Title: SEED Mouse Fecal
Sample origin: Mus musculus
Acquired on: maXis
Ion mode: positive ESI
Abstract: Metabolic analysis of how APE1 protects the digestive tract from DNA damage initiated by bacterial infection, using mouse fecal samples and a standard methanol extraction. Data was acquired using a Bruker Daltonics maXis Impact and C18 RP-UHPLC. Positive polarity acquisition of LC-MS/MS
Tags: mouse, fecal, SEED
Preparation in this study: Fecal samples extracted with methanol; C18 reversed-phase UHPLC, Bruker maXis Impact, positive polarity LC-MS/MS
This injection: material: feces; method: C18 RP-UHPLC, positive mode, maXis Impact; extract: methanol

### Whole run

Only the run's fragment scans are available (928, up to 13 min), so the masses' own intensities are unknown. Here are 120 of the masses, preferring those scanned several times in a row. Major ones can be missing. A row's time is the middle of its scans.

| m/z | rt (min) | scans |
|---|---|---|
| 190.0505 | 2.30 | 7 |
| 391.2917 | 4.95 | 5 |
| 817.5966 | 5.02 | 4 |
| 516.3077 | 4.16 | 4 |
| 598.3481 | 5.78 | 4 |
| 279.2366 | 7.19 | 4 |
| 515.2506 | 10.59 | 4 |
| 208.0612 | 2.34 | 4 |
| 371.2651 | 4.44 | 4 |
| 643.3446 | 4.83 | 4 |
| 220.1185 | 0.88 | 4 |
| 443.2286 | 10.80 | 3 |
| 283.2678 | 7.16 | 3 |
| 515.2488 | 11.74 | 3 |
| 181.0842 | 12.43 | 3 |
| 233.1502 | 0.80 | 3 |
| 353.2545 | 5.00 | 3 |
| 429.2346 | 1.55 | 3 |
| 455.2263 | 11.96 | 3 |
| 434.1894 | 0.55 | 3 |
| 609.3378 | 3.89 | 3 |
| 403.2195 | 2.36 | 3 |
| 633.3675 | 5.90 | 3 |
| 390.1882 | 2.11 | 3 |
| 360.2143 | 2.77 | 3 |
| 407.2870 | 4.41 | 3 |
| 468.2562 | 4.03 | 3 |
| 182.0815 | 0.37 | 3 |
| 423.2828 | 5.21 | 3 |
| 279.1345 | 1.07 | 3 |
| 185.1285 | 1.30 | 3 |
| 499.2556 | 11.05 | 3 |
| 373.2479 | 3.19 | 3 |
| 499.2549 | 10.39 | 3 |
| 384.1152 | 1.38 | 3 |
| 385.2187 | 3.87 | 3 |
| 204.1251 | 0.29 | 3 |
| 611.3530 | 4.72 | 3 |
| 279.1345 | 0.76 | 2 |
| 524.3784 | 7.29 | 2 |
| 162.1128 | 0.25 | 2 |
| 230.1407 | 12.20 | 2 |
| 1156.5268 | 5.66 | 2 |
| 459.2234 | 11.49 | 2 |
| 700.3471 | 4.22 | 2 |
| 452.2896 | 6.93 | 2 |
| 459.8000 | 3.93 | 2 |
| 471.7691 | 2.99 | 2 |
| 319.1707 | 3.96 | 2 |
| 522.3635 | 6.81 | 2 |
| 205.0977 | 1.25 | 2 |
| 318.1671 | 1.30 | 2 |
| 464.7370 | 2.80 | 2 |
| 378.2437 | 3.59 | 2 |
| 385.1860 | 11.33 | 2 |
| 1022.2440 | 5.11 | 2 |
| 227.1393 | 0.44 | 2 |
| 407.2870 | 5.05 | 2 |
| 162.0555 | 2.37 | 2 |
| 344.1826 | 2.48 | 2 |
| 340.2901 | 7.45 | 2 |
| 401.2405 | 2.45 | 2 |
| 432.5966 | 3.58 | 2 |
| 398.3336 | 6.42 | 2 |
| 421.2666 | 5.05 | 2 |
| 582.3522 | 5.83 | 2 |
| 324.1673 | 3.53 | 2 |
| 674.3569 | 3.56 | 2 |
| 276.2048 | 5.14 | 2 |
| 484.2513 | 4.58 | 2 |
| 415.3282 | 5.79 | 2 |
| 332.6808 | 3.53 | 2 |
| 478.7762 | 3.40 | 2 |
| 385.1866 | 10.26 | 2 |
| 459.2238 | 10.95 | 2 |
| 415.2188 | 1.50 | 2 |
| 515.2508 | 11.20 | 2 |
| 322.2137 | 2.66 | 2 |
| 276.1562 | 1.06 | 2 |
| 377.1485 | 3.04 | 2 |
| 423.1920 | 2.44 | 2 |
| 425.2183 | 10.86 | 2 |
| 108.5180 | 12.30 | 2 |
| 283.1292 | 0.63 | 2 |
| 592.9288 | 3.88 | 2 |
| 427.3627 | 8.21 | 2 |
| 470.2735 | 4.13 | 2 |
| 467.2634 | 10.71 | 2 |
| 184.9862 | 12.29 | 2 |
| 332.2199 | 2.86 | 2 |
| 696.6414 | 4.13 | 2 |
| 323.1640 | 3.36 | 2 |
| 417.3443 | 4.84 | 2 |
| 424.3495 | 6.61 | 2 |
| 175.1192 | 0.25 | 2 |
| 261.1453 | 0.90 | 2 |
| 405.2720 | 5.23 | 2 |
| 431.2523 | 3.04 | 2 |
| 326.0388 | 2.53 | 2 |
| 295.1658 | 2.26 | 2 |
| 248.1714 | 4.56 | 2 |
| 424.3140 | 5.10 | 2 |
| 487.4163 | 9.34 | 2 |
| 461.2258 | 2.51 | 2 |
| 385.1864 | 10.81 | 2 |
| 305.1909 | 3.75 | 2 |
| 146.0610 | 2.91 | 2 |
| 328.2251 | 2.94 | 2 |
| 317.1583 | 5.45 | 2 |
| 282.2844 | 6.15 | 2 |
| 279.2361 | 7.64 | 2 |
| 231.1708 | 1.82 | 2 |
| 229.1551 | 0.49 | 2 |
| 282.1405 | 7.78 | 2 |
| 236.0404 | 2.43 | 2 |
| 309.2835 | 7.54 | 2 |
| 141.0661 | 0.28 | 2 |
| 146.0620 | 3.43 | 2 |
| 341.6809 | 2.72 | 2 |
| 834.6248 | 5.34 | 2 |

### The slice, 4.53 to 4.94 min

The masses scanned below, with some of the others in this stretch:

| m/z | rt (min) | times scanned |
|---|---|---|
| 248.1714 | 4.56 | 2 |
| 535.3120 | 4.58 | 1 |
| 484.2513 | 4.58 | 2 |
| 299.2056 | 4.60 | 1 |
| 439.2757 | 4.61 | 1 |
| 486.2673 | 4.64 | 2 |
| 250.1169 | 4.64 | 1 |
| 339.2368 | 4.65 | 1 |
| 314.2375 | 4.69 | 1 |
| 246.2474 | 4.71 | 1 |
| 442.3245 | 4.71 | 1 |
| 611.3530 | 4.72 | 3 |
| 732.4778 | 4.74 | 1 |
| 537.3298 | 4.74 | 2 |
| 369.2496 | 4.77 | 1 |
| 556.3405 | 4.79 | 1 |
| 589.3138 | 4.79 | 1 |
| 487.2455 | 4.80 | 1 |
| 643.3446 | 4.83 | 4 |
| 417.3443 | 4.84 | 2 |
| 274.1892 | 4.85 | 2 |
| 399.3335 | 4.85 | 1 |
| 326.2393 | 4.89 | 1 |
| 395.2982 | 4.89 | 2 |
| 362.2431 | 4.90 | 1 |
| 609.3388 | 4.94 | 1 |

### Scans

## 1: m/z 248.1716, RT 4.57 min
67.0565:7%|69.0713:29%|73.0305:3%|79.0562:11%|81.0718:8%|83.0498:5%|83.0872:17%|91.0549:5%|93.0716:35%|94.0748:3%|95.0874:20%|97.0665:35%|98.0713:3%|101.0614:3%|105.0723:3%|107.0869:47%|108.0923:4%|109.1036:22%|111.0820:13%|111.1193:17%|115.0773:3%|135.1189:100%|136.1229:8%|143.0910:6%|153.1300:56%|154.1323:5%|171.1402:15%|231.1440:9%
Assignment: Ranked ion formulas (unconfirmed): C12H26NO2S+, score 0.23. By mass alone: 83.0872 C6H11+, 69.0713 C5H9+.

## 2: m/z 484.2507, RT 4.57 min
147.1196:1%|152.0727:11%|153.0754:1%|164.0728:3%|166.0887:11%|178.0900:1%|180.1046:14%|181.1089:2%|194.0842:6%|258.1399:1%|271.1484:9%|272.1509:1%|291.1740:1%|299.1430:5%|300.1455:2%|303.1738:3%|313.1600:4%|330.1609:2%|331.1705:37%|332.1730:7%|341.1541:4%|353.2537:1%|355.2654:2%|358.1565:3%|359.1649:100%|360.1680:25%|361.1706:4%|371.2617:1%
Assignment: Best ion formula, uncertain: C26H34N3O6+.

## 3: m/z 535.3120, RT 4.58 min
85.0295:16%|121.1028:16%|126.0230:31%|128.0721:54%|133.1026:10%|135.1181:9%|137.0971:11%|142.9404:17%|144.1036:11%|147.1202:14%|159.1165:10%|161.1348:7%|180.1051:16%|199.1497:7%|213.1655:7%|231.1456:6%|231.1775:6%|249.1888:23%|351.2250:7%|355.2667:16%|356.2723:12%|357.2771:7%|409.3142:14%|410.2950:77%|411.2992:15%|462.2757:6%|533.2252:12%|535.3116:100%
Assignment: By mass alone: 135.1181 C10H15+, 121.1028 C9H13+, 85.0295 C4H5O2+.

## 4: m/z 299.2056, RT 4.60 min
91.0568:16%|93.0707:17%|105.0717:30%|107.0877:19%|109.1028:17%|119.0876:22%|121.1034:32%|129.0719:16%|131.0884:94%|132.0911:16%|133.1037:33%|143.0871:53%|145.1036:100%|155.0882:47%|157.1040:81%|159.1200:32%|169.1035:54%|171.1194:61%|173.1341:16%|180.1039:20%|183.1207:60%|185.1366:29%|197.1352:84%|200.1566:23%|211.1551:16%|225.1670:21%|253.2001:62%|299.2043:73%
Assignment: The ion is C20H27O2+. A better scan would help confirm this.
Candidates, with the chance of each:
  CC(C)(O)c1ccc2c(c1)CCC1C(C)(C(=O)O)CCCC21C as [M+H-H2O]+ 39%
  CC(C)c1ccc2c(c1)C(O)CC1C(C)(C(=O)O)CCCC21C as [M+H-H2O]+ 4%
  C=CCc1ccc2c(c1)CCC1C(C)(C(=O)O)CCCC21C as [M+H]+ 4%
  C=C(C)c1ccc2c(c1)CCC1C(C)(C(=O)O)CCCC21C as [M+H]+ 4%
  not listed 49%

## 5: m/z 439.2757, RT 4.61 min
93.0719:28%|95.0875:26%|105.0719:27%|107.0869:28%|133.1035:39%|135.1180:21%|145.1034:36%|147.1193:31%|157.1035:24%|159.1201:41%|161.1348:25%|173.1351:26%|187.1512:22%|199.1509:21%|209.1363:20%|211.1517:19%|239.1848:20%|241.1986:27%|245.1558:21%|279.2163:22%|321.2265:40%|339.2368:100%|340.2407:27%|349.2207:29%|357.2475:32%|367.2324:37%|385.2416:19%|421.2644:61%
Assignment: Best ion formula, uncertain: C24H39O7+. A better scan would help confirm this.

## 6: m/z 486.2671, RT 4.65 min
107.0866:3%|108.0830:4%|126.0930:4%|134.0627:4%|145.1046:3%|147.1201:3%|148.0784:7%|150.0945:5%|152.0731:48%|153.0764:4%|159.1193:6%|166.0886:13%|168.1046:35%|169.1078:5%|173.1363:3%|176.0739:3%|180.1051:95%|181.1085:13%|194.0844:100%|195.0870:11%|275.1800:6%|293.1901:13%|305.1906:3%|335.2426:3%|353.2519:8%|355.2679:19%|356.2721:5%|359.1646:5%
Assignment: Best ion formula, uncertain: C26H36N3O6+. A better scan would help confirm this.

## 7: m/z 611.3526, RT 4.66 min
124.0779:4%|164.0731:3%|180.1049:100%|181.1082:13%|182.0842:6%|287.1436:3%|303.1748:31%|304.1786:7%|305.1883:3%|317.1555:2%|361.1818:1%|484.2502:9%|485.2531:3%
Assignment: Ion C33H47N4O7+, likely [M+H]+ of C33H46N4O7; structure open. Likely class: Tetrapyrroles and derivatives.

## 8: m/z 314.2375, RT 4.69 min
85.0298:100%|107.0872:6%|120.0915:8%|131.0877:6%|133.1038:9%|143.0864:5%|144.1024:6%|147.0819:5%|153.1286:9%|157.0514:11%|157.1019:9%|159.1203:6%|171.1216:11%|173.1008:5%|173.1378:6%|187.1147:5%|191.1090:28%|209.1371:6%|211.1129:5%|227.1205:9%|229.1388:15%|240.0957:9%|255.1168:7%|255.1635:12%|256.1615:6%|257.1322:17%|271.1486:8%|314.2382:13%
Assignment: The ion is C17H32NO4+. Likely class: Fatty Acyls. A better scan would help confirm this.

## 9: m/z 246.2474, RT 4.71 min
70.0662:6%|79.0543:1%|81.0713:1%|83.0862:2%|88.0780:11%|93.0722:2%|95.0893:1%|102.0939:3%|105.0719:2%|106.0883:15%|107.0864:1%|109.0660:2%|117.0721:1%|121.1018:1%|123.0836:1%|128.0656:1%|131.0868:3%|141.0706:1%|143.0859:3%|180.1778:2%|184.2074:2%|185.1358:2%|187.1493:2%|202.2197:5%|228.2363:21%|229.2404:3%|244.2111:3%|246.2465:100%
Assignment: Ion C14H32NO2+, likely [M+H]+ of C14H31NO2; structure open.

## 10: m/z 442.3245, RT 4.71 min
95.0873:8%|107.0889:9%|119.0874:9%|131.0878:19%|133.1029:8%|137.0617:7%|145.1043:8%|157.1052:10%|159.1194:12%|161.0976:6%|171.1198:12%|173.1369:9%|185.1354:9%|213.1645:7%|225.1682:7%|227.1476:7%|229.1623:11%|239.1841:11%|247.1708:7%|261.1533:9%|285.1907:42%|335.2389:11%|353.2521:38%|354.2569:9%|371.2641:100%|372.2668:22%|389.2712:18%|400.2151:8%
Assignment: By mass alone: 95.0873 C7H11+.

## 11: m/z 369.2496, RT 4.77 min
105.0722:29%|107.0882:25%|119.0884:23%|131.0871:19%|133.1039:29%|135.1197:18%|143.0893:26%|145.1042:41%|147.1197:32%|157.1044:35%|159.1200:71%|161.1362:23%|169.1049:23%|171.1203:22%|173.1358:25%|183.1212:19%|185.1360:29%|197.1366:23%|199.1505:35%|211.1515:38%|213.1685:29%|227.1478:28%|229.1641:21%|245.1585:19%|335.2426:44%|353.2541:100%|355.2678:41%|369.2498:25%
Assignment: Ranked ion formulas (unconfirmed): C21H37O3S+, score 0.13.

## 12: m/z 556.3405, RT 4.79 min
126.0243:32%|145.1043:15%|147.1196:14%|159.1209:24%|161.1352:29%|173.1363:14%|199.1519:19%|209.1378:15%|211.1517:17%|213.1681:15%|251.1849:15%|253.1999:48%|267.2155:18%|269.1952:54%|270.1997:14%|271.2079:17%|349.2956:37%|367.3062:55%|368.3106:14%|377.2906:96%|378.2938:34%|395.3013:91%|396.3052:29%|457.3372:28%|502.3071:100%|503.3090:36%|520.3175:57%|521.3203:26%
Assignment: The ion is C29H50NO7S+. Likely class: Steroids and steroid derivatives.

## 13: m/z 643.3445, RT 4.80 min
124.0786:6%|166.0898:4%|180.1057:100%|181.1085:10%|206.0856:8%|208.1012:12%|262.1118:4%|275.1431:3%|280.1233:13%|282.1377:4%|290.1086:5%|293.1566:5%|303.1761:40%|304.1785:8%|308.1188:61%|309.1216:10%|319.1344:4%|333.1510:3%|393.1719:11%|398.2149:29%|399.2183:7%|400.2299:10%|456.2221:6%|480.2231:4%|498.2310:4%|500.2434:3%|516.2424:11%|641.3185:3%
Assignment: Best ion formula, uncertain: C33H47N4O9+. A better scan would help confirm this.

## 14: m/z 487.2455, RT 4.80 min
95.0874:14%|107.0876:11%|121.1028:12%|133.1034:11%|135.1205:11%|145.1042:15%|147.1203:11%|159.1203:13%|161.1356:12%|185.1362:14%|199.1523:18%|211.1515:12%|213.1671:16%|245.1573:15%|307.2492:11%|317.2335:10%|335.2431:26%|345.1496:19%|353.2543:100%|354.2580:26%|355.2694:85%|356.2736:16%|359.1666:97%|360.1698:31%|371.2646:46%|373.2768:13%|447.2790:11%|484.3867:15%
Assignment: Best ion formula, uncertain: C26H40KO6+. This ion alone may not settle the call.

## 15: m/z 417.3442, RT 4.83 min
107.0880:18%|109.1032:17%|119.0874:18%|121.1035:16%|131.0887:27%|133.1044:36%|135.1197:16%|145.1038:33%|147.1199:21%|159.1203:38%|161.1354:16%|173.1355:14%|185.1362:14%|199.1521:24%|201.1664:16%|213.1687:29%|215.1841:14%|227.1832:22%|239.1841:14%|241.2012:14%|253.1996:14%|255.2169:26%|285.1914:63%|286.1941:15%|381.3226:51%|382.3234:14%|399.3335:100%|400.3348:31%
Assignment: Ranked ion formulas (unconfirmed): C24H49O3S+, score 0.11. Mass differences fit H2O to 399.3335, 2 H2O to 381.3226. By mass alone: 121.1035 C9H13+, 109.1032 C8H13+.

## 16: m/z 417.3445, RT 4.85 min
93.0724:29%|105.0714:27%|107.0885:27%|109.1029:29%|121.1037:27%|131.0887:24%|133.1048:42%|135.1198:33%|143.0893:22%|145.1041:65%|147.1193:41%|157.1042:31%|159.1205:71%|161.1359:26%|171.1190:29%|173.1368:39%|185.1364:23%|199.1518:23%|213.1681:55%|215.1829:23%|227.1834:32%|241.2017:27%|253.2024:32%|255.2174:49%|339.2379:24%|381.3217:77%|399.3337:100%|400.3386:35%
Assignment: Mass differences fit H2O to 399.3337, 2 H2O to 381.3217. By mass alone: 121.1037 C9H13+, 109.1029 C8H13+.

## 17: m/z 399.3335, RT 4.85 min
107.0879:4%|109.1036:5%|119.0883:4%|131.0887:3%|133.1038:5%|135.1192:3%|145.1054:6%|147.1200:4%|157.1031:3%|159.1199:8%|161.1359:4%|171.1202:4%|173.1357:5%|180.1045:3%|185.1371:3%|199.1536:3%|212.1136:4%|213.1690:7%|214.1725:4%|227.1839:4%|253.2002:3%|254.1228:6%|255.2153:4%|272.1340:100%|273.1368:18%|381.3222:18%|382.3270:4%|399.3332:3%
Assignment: Mass differences fit H2O to 381.3222. By mass alone: 109.1036 C8H13+.

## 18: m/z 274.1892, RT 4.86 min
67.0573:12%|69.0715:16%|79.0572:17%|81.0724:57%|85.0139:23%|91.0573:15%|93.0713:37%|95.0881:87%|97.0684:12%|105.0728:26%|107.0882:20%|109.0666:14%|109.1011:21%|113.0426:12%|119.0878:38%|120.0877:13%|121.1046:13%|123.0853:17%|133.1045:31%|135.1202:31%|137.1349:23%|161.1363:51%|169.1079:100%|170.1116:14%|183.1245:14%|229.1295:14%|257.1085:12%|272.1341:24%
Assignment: Mass differences fit C2H7N to 229.1295, C3H9NO2 to 183.1245. By mass alone: 137.1349 C10H17+, 93.0713 C7H9+, 69.0715 C5H9+.

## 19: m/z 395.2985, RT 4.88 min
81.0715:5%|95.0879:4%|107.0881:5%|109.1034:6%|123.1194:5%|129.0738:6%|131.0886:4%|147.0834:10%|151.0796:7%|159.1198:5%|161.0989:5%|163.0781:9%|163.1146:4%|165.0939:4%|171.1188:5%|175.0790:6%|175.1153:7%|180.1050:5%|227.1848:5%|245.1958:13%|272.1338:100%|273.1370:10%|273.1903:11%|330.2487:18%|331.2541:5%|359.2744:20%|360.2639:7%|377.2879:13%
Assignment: Mass differences fit H2O to 377.2879, 2 H2O to 359.2744. By mass alone: 109.1034 C8H13+.

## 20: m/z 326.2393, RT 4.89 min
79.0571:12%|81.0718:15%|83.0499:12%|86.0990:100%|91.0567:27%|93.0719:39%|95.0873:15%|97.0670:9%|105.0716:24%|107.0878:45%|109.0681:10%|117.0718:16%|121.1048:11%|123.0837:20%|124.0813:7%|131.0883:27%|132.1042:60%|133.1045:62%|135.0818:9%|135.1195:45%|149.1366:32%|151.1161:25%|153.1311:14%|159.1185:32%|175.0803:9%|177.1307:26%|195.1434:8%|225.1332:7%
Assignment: By mass alone: 107.0878 C8H11+, 97.0670 C6H9O+, 95.0873 C7H11+, 93.0719 C7H9+, 81.0718 C6H9+.

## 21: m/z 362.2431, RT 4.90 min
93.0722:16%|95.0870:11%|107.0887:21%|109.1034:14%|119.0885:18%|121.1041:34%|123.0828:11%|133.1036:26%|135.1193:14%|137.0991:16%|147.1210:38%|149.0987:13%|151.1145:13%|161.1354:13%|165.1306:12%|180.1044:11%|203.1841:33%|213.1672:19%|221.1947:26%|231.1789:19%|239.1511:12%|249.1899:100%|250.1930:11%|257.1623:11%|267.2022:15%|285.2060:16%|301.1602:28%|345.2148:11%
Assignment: Mass differences fit NH3 to 345.2148. By mass alone: 135.1193 C10H15+, 123.0828 C8H11O+, 109.1034 C8H13+, 95.0870 C7H11+, 93.0722 C7H9+.

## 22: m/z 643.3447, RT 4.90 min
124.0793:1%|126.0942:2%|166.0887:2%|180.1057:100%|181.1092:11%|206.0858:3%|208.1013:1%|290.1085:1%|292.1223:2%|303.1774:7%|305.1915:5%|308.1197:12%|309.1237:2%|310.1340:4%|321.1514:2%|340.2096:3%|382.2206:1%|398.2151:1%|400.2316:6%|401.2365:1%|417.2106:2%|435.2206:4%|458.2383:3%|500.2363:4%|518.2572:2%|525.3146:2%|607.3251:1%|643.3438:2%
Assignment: Ion C33H47N4O9+, likely [M+H]+ of C33H46N4O9; structure open.

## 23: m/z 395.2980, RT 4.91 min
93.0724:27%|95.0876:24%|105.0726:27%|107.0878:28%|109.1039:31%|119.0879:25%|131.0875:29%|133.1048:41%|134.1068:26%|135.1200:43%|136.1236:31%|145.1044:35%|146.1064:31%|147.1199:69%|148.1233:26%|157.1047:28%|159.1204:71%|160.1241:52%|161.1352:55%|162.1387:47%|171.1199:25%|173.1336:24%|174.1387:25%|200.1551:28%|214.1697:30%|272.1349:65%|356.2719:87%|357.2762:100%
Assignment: By mass alone: 107.0878 C8H11+, 95.0876 C7H11+.

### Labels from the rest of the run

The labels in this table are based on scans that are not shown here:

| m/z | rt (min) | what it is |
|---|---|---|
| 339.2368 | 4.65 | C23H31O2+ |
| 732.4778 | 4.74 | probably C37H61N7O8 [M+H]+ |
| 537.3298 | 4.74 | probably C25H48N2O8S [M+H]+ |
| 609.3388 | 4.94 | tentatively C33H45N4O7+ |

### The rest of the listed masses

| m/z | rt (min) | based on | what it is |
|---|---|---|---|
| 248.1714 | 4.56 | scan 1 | unlabelled |
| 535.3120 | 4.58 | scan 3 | unlabelled |
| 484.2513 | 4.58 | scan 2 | tentatively C26H34N3O6+ |
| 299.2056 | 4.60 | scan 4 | probably C20H27O2+ |
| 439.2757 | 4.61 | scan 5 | tentatively C24H39O7+ |
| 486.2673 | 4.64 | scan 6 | tentatively C26H36N3O6+ |
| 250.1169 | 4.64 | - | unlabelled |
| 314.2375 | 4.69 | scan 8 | probably C17H32NO4+ |
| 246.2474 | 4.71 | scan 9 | probably C14H31NO2 [M+H]+ |
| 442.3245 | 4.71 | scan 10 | unlabelled |
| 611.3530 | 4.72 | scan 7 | probably C33H46N4O7 [M+H]+ |
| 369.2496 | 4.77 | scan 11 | unlabelled |
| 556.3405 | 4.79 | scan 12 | C29H50NO7S+ |
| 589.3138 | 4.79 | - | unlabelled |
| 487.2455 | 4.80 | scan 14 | tentatively C26H40KO6+ |
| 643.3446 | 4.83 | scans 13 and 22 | probably C33H46N4O9 [M+H]+ |
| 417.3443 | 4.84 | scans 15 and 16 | unlabelled |
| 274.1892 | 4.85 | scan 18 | unlabelled |
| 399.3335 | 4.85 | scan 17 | unlabelled |
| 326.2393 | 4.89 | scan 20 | unlabelled |
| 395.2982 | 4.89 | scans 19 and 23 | unlabelled |
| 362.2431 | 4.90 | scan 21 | unlabelled |